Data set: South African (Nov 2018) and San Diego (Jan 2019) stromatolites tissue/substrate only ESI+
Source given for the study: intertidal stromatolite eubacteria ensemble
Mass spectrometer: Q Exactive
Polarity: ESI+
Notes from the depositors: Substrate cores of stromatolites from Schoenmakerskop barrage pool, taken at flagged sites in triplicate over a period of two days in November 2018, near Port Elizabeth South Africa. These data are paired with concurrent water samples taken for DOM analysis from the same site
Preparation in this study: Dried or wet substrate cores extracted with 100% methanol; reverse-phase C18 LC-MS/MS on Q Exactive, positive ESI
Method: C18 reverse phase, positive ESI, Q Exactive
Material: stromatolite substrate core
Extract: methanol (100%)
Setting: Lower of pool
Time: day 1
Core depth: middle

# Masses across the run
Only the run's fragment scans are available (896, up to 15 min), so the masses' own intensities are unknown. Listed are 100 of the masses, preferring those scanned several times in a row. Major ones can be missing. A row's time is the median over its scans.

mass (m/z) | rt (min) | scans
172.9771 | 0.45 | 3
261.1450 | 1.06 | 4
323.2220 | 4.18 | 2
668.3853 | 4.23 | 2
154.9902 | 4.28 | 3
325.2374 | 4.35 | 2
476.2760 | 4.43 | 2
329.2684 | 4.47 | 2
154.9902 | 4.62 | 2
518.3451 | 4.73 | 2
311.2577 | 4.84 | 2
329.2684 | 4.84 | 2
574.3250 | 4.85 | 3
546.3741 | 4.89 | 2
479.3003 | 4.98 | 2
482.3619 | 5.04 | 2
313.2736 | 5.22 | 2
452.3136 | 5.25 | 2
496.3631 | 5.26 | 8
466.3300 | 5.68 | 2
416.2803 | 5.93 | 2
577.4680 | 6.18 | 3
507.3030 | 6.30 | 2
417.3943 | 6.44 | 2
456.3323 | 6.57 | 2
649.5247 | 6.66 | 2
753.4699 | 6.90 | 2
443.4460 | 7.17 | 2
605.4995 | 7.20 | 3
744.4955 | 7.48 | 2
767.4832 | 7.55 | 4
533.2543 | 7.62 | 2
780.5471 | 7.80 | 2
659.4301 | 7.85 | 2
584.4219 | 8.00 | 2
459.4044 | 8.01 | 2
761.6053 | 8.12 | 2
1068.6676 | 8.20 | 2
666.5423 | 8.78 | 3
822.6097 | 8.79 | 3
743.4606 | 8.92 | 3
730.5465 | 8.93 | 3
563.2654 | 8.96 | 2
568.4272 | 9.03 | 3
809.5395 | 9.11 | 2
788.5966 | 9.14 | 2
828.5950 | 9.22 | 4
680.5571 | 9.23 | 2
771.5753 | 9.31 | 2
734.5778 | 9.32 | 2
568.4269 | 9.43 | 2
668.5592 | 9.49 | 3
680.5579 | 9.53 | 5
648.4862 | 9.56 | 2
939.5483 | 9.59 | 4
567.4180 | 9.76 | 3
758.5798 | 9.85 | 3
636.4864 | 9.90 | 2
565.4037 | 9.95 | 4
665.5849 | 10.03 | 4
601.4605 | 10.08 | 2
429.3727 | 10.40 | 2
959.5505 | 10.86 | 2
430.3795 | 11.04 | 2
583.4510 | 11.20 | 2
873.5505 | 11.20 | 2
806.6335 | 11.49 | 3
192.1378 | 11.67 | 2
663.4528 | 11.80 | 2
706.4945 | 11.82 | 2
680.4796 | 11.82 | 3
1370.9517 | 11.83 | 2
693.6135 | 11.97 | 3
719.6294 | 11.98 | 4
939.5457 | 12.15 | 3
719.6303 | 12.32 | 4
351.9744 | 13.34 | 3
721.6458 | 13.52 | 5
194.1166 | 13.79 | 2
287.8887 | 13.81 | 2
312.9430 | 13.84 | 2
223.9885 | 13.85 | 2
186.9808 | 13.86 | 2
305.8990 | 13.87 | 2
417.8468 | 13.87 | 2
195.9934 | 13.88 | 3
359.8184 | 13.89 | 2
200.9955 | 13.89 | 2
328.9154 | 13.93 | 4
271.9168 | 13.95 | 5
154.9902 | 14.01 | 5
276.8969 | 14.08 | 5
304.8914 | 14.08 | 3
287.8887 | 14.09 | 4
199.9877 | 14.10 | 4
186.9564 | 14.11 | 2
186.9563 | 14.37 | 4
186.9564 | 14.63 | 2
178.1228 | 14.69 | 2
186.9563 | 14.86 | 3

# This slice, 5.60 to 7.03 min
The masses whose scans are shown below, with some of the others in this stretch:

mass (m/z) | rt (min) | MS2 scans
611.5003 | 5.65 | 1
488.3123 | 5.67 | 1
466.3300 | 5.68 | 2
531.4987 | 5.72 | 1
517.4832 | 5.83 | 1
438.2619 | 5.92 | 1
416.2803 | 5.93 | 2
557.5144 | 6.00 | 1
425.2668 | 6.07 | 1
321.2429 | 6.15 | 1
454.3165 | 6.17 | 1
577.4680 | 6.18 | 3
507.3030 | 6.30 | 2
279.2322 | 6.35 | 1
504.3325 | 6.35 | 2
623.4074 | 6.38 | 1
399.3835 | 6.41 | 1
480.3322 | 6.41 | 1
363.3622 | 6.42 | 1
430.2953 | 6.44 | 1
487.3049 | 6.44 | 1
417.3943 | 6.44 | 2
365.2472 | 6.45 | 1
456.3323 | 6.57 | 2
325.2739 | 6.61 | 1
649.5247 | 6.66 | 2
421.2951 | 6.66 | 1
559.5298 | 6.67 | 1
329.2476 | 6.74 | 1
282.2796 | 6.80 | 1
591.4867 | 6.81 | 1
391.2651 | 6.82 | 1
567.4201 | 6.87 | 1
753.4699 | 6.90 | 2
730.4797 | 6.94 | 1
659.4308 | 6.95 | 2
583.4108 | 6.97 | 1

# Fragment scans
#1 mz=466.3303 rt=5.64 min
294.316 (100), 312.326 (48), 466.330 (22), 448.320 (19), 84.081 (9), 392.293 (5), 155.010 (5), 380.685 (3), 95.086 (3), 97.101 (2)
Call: C23H49NO6P+; most likely C23H48NO6P as [M+H]+. No structure assigned.
Peak formulas, by exact mass:
  466.330 C23H49NO6P+ precursor
  448.320 C23H47NO5P+ (loss of H2O)
  392.293 C20H43NO4P+ (loss of C3H6O2)
  312.326 C20H42NO+
  294.316 C20H40N+
  155.010 C3H8O5P+
  84.081 C5H10N+

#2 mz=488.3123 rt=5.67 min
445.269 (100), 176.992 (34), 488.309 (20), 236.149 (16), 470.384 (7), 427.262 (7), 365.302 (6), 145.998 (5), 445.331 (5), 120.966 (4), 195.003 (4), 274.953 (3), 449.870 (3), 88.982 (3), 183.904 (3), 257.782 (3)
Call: Elutes with scan 1, and the two masses fit one molecule, C23H48NO6P, as [M+H]+ there and [M+Na]+ here. Probably LPE O-18:1, C23H48NO6P, as [M+Na]+.
Peak formulas, by exact mass:
  488.309 C23H48NNaO6P+ precursor
  445.269 C21H43NaO6P+ (loss of C2H5N)
  365.302 C21H42NaO3+
  176.992 C3H7NaO5P+
  145.998 C2H6NNaO3P+

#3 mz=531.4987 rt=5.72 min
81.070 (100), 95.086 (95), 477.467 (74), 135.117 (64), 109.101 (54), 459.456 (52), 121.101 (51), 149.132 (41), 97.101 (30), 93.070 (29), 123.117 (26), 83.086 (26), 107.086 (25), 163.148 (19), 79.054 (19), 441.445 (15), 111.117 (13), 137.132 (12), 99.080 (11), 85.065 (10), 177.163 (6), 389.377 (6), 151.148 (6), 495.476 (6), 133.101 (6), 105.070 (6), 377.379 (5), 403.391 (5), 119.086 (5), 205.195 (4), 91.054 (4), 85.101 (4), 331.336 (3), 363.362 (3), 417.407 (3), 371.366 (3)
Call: C32H67O5+; most likely C32H66O5 as [M+H]+. No structure assigned.
Peak formulas, by exact mass:
  495.476 C32H63O3+ (loss of 2 H2O)
  477.467 C32H61O2+ (loss of 3 H2O)
  459.456 C32H59O+
  441.445 C32H57+
  205.195 C15H25+
  177.163 C13H21+
  163.148 C12H19+
  151.148 C11H19+
  149.132 C11H17+
  137.132 C10H17+
  135.117 C10H15+
  133.101 C10H13+
  123.117 C9H15+
  121.101 C9H13+
  119.086 C9H11+
  111.117 C8H15+
  109.101 C8H13+
  107.086 C8H11+
  105.070 C8H9+
  99.080 C6H11O+
  97.101 C7H13+
  95.086 C7H11+
  93.070 C7H9+
  91.054 C7H7+
  85.065 C5H9O+
  83.086 C6H11+
  81.070 C6H9+
  79.054 C6H7+

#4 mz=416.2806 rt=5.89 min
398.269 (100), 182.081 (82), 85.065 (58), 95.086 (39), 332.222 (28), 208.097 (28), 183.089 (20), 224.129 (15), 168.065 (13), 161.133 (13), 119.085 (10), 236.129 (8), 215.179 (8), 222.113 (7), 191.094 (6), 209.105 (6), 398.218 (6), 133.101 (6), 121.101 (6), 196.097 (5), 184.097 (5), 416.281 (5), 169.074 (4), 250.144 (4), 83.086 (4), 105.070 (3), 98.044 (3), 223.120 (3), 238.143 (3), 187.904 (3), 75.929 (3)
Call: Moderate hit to Piericidin-A1-CD, CC=C(C)C(O)C(C)C=C(C)C=CCC(C)=CCc1[nH]c(OC)c(OC)c(=O)c1C; C25H37NO4 as [M+H]+. The formula is firmer than the structure.
Peak formulas, by exact mass:
  416.281 C25H38NO4+ precursor
  398.269 C25H36NO3+ (loss of H2O)
  332.222 C20H30NO3+ (loss of C5H8O)
  250.144 C14H20NO3+
  238.143 C13H20NO3+
  236.129 C13H18NO3+
  224.129 C12H18NO3+
  222.113 C12H16NO3+
  215.179 C16H23+
  208.097 C11H14NO3+
  196.097 C10H14NO3+
  184.097 C9H14NO3+
  182.081 C9H12NO3+
  168.065 C8H10NO3+
  161.133 C12H17+
  133.101 C10H13+
  121.101 C9H13+
  119.085 C9H11+

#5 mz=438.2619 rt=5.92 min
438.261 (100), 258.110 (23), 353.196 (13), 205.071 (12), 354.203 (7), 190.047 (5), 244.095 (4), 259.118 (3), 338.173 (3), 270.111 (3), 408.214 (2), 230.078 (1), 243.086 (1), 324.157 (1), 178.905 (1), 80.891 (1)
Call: Appears at about the same time as scan 4, and together they fit one molecule, C25H37NO4, as [M+H]+ there and [M+Na]+ here. [M+Na]+ of C25H37NO4, probably Piericidin-A1-CD, CC=C(C)C(O)C(C)C=C(C)C=CCC(C)=CCc1[nH]c(OC)c(OC)c(=O)c1C.
Peak formulas, by exact mass:
  438.261 C25H37NNaO4+ precursor
  408.214 C23H31NNaO4+ (loss of C2H6)
  354.203 C20H29NNaO3+ (loss of C5H8O)
  353.196 C20H28NNaO3+•
  338.173 C19H25NNaO3+
  324.157 C18H23NNaO3+
  270.111 C14H17NNaO3+
  259.118 C13H18NNaO3+•
  258.110 C13H17NNaO3+
  244.095 C12H15NNaO3+
  230.078 C11H13NNaO3+
  205.071 C9H12NNaO3+•
  190.047 C8H9NNaO3+
Candidates for C25H37NO4 [M+Na]+, with the chance of each:
  Piericidin-A1-CD, CC=C(C)C(O)C(C)C=C(C)C=CCC(C)=CCc1[nH]c(OC)c(OC)c(=O)c1C 72%
  CC=C(C)C(O)C(C)C=CC(C)=CCC(C)=CCc1[nH]c(OC)c(OC)c(=O)c1C 9%
  CC=CC(OC)C(C)C=C(C)C=CCC(C)=CCc1[nH]c(OC)c(OC)c(=O)c1C 5%
  none of these 14%

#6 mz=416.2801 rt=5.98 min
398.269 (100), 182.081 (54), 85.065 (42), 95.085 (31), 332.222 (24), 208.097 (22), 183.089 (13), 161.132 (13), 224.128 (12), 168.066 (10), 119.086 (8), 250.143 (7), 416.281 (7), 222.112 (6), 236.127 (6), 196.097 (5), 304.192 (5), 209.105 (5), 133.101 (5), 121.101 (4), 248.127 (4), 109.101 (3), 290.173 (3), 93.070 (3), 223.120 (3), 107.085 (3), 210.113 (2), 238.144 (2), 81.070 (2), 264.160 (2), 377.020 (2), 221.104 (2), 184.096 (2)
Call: Elutes with scan 5, and the two masses fit one molecule, C25H37NO4, as [M+Na]+ there and [M+H]+ here. C25H37NO4, [M+H]+: Piericidin-A1-CD or an isomer (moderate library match). CC=C(C)C(O)C(C)C=C(C)C=CCC(C)=CCc1[nH]c(OC)c(OC)c(=O)c1C.
Peak formulas, by exact mass:
  416.281 C25H38NO4+ precursor
  398.269 C25H36NO3+ (loss of H2O)
  332.222 C20H30NO3+ (loss of C5H8O)
  304.192 C18H26NO3+
  250.143 C14H20NO3+
  238.144 C13H20NO3+
  236.127 C13H18NO3+
  224.128 C12H18NO3+
  222.112 C12H16NO3+
  208.097 C11H14NO3+
  196.097 C10H14NO3+
  184.096 C9H14NO3+
  182.081 C9H12NO3+
  168.066 C8H10NO3+
  161.132 C12H17+
  133.101 C10H13+
  121.101 C9H13+
  119.086 C9H11+
  109.101 C8H13+
  107.085 C8H11+

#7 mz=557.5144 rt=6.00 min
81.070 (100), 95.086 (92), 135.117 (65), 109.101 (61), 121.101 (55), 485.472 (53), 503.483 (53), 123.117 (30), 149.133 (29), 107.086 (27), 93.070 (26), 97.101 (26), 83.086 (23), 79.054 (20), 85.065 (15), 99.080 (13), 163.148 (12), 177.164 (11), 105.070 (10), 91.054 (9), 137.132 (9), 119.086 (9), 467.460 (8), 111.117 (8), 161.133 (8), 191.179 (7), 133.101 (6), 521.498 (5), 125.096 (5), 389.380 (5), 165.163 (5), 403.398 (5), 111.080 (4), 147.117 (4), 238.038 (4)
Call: C34H69O5+; most likely C34H68O5 as [M+H]+. No structure assigned.
Peak formulas, by exact mass:
  503.483 C34H63O2+ (loss of 3 H2O)
  485.472 C34H61O+
  467.460 C34H59+
  191.179 C14H23+
  177.164 C13H21+
  165.163 C12H21+
  163.148 C12H19+
  161.133 C12H17+
  149.133 C11H17+
  137.132 C10H17+
  135.117 C10H15+
  133.101 C10H13+
  125.096 C8H13O+
  123.117 C9H15+
  121.101 C9H13+
  119.086 C9H11+
  111.117 C8H15+
  111.080 C7H11O+
  109.101 C8H13+
  107.086 C8H11+
  105.070 C8H9+
  99.080 C6H11O+
  97.101 C7H13+
  95.086 C7H11+
  93.070 C7H9+
  91.054 C7H7+
  85.065 C5H9O+
  83.086 C6H11+
  81.070 C6H9+
  79.054 C6H7+
Candidates for C34H68O5 [M+H]+, with the chance of each:
  2-[2,2,3,3-tetrakis(2-hydroxyethyl)cyclotetracosyl]ethanol, OCCC1CCCCCCCCCCCCCCCCCCCCCC(CCO)(CCO)C1(CCO)CCO 29%
  cyclotetratriacontane-1,1,2,2,3-pentol, OC1CCCCCCCCCCCCCCCCCCCCCCCCCCCCCCCC(O)(O)C1(O)O 7%
  [2,2,3,3-tetrakis(hydroxymethyl)cyclononacosyl]methanol, OCC1CCCCCCCCCCCCCCCCCCCCCCCCCCC(CO)(CO)C1(CO)CO 6%
  none of these 58%

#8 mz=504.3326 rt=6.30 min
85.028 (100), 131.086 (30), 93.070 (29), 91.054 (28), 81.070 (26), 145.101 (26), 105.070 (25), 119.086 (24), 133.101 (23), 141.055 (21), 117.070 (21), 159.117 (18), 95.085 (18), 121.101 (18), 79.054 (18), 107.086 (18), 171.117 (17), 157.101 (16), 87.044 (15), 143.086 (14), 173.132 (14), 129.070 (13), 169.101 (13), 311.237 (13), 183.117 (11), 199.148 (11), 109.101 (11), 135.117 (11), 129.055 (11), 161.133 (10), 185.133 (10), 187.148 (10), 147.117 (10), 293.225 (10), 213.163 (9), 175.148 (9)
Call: Composition C29H46NO6+; not identified further.
Peak formulas, by exact mass:
  311.237 C22H31O+
  293.225 C22H29+
  213.163 C16H21+
  199.148 C15H19+
  187.148 C14H19+
  185.133 C14H17+
  183.117 C14H15+
  175.148 C13H19+
  173.132 C13H17+
  171.117 C13H15+
  169.101 C13H13+
  161.133 C12H17+
  159.117 C12H15+
  157.101 C12H13+
  147.117 C11H15+
  145.101 C11H13+
  143.086 C11H11+
  141.055 C7H9O3+
  135.117 C10H15+
  133.101 C10H13+
  131.086 C10H11+
  129.070 C10H9+
  129.055 C6H9O3+
  121.101 C9H13+
  119.086 C9H11+
  117.070 C9H9+
  109.101 C8H13+
  107.086 C8H11+
  105.070 C8H9+
  95.085 C7H11+
  93.070 C7H9+
  91.054 C7H7+
  87.044 C4H7O2+
  85.028 C4H5O2+
  81.070 C6H9+
  79.054 C6H7+

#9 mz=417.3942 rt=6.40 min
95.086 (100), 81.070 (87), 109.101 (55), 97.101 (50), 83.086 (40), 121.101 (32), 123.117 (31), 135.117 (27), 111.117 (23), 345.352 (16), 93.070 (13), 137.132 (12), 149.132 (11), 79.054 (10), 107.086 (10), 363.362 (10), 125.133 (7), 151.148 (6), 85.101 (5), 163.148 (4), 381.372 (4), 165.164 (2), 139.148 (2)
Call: C25H53O4+; most likely C25H52O4 as [M+H]+. No structure assigned.
Peak formulas, by exact mass:
  363.362 C25H47O+ (loss of 3 H2O)
  345.352 C25H45+
  163.148 C12H19+
  151.148 C11H19+
  149.132 C11H17+
  137.132 C10H17+
  135.117 C10H15+
  125.133 C9H17+
  123.117 C9H15+
  121.101 C9H13+
  111.117 C8H15+
  109.101 C8H13+
  107.086 C8H11+
  97.101 C7H13+
  95.086 C7H11+
  93.070 C7H9+
  85.101 C6H13+
  83.086 C6H11+
  81.070 C6H9+
  79.054 C6H7+

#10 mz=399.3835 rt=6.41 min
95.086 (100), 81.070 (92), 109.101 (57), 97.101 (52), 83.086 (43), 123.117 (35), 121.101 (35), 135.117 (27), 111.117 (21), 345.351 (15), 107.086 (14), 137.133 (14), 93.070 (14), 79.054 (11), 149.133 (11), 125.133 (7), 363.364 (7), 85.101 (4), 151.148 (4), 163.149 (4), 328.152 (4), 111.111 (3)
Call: Elutes with scan 9, and together they fit one molecule, C25H52O4, as [M+H]+ there and [M+H-H2O]+ here. So this ion is probably C25H51O3+.
Peak formulas, by exact mass:
  345.351 C25H45+ (loss of 3 H2O)
  149.133 C11H17+
  137.133 C10H17+
  135.117 C10H15+
  125.133 C9H17+
  123.117 C9H15+
  121.101 C9H13+
  111.117 C8H15+
  109.101 C8H13+
  107.086 C8H11+
  97.101 C7H13+
  95.086 C7H11+
  93.070 C7H9+
  85.101 C6H13+
  83.086 C6H11+
  81.070 C6H9+
  79.054 C6H7+

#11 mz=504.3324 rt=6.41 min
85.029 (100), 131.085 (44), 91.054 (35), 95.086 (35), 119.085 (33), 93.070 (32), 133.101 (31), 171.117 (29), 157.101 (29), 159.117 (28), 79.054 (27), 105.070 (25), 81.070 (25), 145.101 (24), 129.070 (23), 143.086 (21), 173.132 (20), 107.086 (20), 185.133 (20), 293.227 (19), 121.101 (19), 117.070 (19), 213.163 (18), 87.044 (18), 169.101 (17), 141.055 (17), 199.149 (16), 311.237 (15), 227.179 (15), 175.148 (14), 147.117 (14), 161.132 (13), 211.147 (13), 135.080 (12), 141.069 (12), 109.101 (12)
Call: Composition C29H46NO6+; not identified further.
Peak formulas, by exact mass:
  311.237 C22H31O+
  293.227 C22H29+
  227.179 C17H23+
  213.163 C16H21+
  211.147 C16H19+
  199.149 C15H19+
  185.133 C14H17+
  175.148 C13H19+
  173.132 C13H17+
  171.117 C13H15+
  169.101 C13H13+
  161.132 C12H17+
  159.117 C12H15+
  157.101 C12H13+
  147.117 C11H15+
  145.101 C11H13+
  143.086 C11H11+
  141.069 C11H9+
  141.055 C7H9O3+
  135.080 C9H11O+
  133.101 C10H13+
  131.085 C10H11+
  129.070 C10H9+
  121.101 C9H13+
  119.085 C9H11+
  117.070 C9H9+
  109.101 C8H13+
  107.086 C8H11+
  105.070 C8H9+
  95.086 C7H11+
  93.070 C7H9+
  91.054 C7H7+
  87.044 C4H7O2+
  85.029 C4H5O2+
  81.070 C6H9+
  79.054 C6H7+

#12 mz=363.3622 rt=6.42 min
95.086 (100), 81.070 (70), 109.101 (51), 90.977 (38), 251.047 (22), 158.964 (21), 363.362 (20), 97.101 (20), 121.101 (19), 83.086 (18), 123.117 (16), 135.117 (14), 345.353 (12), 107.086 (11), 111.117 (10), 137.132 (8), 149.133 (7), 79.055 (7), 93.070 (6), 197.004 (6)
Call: Composition C25H47O+; not identified further.
Peak formulas, by exact mass:
  363.362 C25H47O+ precursor
  345.353 C25H45+ (loss of H2O)
  149.133 C11H17+
  137.132 C10H17+
  135.117 C10H15+
  123.117 C9H15+
  121.101 C9H13+
  111.117 C8H15+
  109.101 C8H13+
  107.086 C8H11+
  97.101 C7H13+
  95.086 C7H11+
  93.070 C7H9+
  83.086 C6H11+
  81.070 C6H9+
  79.055 C6H7+

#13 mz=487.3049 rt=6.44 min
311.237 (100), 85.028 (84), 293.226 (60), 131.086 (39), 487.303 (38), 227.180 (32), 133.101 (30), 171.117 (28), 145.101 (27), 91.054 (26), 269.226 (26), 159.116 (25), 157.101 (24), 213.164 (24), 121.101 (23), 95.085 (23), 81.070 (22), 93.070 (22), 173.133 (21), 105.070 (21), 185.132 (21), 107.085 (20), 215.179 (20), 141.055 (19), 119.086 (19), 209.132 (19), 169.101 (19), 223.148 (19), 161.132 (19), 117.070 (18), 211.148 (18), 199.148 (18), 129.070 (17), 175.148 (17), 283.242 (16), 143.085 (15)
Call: Composition C29H43O6+; not identified further.
Peak formulas, by exact mass:
  487.303 C29H43O6+ precursor
  311.237 C22H31O+
  293.226 C22H29+
  283.242 C21H31+
  269.226 C20H29+
  227.180 C17H23+
  223.148 C17H19+
  215.179 C16H23+
  213.164 C16H21+
  211.148 C16H19+
  209.132 C16H17+
  199.148 C15H19+
  185.132 C14H17+
  175.148 C13H19+
  173.133 C13H17+
  171.117 C13H15+
  169.101 C13H13+
  161.132 C12H17+
  159.116 C12H15+
  157.101 C12H13+
  145.101 C11H13+
  143.085 C11H11+
  141.055 C7H9O3+
  133.101 C10H13+
  131.086 C10H11+
  129.070 C10H9+
  121.101 C9H13+
  119.086 C9H11+
  117.070 C9H9+
  107.085 C8H11+
  105.070 C8H9+
  95.085 C7H11+
  93.070 C7H9+
  91.054 C7H7+
  85.028 C4H5O2+
  81.070 C6H9+

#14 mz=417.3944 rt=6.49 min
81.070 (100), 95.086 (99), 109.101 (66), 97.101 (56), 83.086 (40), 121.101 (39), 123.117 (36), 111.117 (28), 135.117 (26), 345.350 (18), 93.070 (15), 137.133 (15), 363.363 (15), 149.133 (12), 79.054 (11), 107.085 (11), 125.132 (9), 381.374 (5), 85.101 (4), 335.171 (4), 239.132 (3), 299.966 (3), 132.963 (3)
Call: C25H53O4+; most likely C25H52O4 as [M+H]+. No structure assigned.
Peak formulas, by exact mass:
  363.363 C25H47O+ (loss of 3 H2O)
  345.350 C25H45+
  149.133 C11H17+
  137.133 C10H17+
  135.117 C10H15+
  125.132 C9H17+
  123.117 C9H15+
  121.101 C9H13+
  111.117 C8H15+
  109.101 C8H13+
  107.085 C8H11+
  97.101 C7H13+
  95.086 C7H11+
  93.070 C7H9+
  85.101 C6H13+
  83.086 C6H11+
  81.070 C6H9+
  79.054 C6H7+

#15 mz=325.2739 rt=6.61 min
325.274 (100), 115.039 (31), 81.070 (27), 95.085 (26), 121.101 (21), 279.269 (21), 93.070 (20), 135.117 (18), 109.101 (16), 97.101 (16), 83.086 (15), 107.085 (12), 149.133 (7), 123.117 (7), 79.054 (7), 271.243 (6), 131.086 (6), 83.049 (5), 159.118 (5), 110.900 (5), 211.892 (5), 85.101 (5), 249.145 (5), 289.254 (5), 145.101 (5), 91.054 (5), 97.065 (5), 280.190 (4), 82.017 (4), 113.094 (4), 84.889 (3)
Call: Composition C20H37O3+; not identified further.
Peak formulas, by exact mass:
  325.274 C20H37O3+ precursor
  279.269 C19H35O+ (loss of CH2O2)
  149.133 C11H17+
  145.101 C11H13+
  135.117 C10H15+
  131.086 C10H11+
  123.117 C9H15+
  121.101 C9H13+
  115.039 C5H7O3+
  109.101 C8H13+
  107.085 C8H11+
  97.101 C7H13+
  97.065 C6H9O+
  95.085 C7H11+
  93.070 C7H9+
  91.054 C7H7+
  85.101 C6H13+
  83.086 C6H11+
  83.049 C5H7O+
  81.070 C6H9+
  79.054 C6H7+

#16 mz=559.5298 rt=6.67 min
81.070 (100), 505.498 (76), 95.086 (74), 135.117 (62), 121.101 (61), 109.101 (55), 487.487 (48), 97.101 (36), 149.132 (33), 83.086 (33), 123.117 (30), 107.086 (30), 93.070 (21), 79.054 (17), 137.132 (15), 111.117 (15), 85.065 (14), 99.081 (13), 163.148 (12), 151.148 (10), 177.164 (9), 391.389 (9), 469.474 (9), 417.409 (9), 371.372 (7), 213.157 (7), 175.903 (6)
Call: C34H71O5+; most likely C34H70O5 as [M+H]+. No structure assigned.
Peak formulas, by exact mass:
  505.498 C34H65O2+ (loss of 3 H2O)
  487.487 C34H63O+
  177.164 C13H21+
  163.148 C12H19+
  151.148 C11H19+
  149.132 C11H17+
  137.132 C10H17+
  135.117 C10H15+
  123.117 C9H15+
  121.101 C9H13+
  111.117 C8H15+
  109.101 C8H13+
  107.086 C8H11+
  99.081 C6H11O+
  97.101 C7H13+
  95.086 C7H11+
  93.070 C7H9+
  85.065 C5H9O+
  83.086 C6H11+
  81.070 C6H9+
  79.054 C6H7+

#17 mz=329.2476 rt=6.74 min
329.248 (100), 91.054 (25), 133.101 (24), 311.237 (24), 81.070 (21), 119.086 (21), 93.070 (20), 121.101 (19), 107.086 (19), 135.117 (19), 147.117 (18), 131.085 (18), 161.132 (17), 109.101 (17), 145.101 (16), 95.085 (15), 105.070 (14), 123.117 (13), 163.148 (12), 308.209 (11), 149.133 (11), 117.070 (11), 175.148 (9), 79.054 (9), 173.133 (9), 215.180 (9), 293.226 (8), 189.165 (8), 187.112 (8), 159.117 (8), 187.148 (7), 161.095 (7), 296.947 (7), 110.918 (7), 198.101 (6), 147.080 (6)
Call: Composition C22H33O2+; not identified further.
Peak formulas, by exact mass:
  329.248 C22H33O2+ precursor
  311.237 C22H31O+ (loss of H2O)
  293.226 C22H29+ (loss of 2 H2O)
  215.180 C16H23+
  189.165 C14H21+
  187.148 C14H19+
  187.112 C13H15O+
  175.148 C13H19+
  173.133 C13H17+
  163.148 C12H19+
  161.132 C12H17+
  161.095 C11H13O+
  159.117 C12H15+
  149.133 C11H17+
  147.117 C11H15+
  147.080 C10H11O+
  145.101 C11H13+
  135.117 C10H15+
  133.101 C10H13+
  131.085 C10H11+
  123.117 C9H15+
  121.101 C9H13+
  119.086 C9H11+
  117.070 C9H9+
  109.101 C8H13+
  107.086 C8H11+
  105.070 C8H9+
  95.085 C7H11+
  93.070 C7H9+
  91.054 C7H7+
  81.070 C6H9+
  79.054 C6H7+

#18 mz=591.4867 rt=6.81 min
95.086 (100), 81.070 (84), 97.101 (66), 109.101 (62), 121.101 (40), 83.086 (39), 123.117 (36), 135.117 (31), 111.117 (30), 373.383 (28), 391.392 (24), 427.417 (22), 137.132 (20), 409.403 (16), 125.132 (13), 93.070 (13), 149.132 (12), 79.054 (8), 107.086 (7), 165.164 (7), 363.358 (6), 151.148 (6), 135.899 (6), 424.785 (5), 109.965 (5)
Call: C33H67O8+; most likely C33H66O8 as [M+H]+. No structure assigned.
Peak formulas, by exact mass:
  409.403 C27H53O2+
  165.164 C12H21+
  151.148 C11H19+
  149.132 C11H17+
  137.132 C10H17+
  135.117 C10H15+
  125.132 C9H17+
  123.117 C9H15+
  121.101 C9H13+
  111.117 C8H15+
  109.101 C8H13+
  107.086 C8H11+
  97.101 C7H13+
  95.086 C7H11+
  93.070 C7H9+
  83.086 C6H11+
  81.070 C6H9+
  79.054 C6H7+
Candidates for C33H66O8 [M+H]+, with the chance of each:
  CC(O)CC(O)CCCCCCCCCCCCCCCCCCCCCC(O)CCOC1OCC(O)C(O)C1O (in silico) 13%
  none of these 87%

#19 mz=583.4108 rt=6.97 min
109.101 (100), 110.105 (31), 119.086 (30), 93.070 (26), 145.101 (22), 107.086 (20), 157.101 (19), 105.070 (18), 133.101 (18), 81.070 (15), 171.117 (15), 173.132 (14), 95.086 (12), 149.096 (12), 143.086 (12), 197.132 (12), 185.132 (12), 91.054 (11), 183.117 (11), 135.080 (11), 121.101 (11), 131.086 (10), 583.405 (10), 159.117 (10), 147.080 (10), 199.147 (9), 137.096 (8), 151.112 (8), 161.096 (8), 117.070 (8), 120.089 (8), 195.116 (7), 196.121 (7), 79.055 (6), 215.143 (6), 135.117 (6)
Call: Fragments with one fitting formula: 173.132 C13H17+, 171.117 C13H15+, 159.117 C12H15+, 157.101 C12H13+, 151.112 C10H15O+, 149.096 C10H13O+, 145.101 C11H13+, 143.086 C11H11+, 137.096 C9H13O+, 135.117 C10H15+, 135.080 C9H11O+, 133.101 C10H13+, 131.086 C10H11+, 121.101 C9H13+, 119.086 C9H11+, 117.070 C9H9+, 109.101 C8H13+, 107.086 C8H11+, 105.070 C8H9+, 95.086 C7H11+, 93.070 C7H9+, 91.054 C7H7+, 81.070 C6H9+, 79.055 C6H7+.

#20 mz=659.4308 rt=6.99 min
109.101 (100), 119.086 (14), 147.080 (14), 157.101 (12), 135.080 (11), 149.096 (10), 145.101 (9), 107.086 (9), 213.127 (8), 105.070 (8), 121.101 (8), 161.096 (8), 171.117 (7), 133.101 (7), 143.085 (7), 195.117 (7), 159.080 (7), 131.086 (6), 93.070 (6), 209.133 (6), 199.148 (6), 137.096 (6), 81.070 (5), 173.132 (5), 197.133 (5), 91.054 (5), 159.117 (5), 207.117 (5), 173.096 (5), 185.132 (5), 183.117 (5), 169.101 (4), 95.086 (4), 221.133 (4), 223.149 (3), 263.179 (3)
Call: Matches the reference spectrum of Fucoxanthin. Formula C42H58O6, ion [M+H]+, structure CC(=O)OC1CC(C)(C)C(=C=CC(C)=CC=CC(C)=CC=CC=C(C)C=CC=C(C)C(=O)CC23OC2(C)CC(O)CC3(C)C)C(C)(O)C1.
Peak formulas, by exact mass:
  263.179 C20H23+
  223.149 C17H19+
  221.133 C17H17+
  213.127 C15H17O+
  209.133 C16H17+
  207.117 C16H15+
  199.148 C15H19+
  197.133 C15H17+
  195.117 C15H15+
  185.132 C14H17+
  183.117 C14H15+
  173.132 C13H17+
  173.096 C12H13O+
  171.117 C13H15+
  169.101 C13H13+
  161.096 C11H13O+
  159.117 C12H15+
  159.080 C11H11O+
  157.101 C12H13+
  149.096 C10H13O+
  147.080 C10H11O+
  145.101 C11H13+
  143.085 C11H11+
  137.096 C9H13O+
  135.080 C9H11O+
  133.101 C10H13+
  131.086 C10H11+
  121.101 C9H13+
  119.086 C9H11+
  109.101 C8H13+
  107.086 C8H11+
  105.070 C8H9+
  95.086 C7H11+
  93.070 C7H9+
  81.070 C6H9+

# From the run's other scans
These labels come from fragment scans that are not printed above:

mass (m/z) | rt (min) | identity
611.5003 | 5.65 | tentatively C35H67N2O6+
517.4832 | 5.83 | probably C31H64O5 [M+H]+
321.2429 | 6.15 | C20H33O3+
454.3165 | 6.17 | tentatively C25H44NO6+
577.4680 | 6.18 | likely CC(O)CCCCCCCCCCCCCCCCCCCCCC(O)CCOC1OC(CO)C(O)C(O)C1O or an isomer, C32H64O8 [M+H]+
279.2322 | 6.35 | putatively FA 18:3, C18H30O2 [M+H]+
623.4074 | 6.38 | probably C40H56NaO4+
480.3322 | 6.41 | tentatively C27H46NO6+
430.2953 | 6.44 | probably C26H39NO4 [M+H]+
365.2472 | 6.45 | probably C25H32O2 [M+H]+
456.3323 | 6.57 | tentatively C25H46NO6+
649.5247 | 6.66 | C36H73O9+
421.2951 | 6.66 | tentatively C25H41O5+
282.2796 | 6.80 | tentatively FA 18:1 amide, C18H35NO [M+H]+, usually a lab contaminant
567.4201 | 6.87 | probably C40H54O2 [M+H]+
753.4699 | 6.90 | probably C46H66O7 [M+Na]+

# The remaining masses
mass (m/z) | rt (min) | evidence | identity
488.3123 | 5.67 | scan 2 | likely LPE O-18:1, C23H48NO6P [M+Na]+
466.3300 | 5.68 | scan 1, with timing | probably [M+H]+ of the molecule that gives 488.3123 (likely LPE O-18:1)
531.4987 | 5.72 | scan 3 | probably C32H66O5 [M+H]+
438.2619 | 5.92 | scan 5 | likely Piericidin-A1-CD, C25H37NO4 [M+Na]+
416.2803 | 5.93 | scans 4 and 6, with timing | probably [M+H]+ of the molecule that gives 438.2619 (likely Piericidin-A1-CD)
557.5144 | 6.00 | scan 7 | probably C34H68O5 [M+H]+
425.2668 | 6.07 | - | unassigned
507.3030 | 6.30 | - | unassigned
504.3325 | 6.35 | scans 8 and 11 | C29H46NO6+
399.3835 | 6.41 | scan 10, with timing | probably [M+H-H2O]+ of the molecule that gives 417.3943 (C25H52O4)
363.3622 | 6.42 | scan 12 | C25H47O+
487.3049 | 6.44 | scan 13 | C29H43O6+
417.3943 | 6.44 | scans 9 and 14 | probably C25H52O4 [M+H]+
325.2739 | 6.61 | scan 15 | C20H37O3+
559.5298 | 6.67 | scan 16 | probably C34H70O5 [M+H]+
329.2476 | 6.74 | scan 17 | C22H33O2+
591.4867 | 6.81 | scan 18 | probably C33H66O8 [M+H]+
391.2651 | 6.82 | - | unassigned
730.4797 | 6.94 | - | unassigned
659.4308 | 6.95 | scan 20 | putatively Fucoxanthin, C42H58O6 [M+H]+
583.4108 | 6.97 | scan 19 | unassigned

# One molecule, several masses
- At 5.67 min, 2 masses probably come from one molecule, likely LPE O-18:1 (C23H48NO6P): 488.3123 [M+Na]+ and 466.3300 [M+H]+.
- At 5.92 min, 2 masses probably come from one molecule, likely Piericidin-A1-CD (C25H37NO4): 438.2619 [M+Na]+ and 416.2803 [M+H]+.
- At 6.44 min, 2 masses probably come from one molecule, C25H52O4: 417.3943 [M+H]+ and 399.3835 [M+H-H2O]+.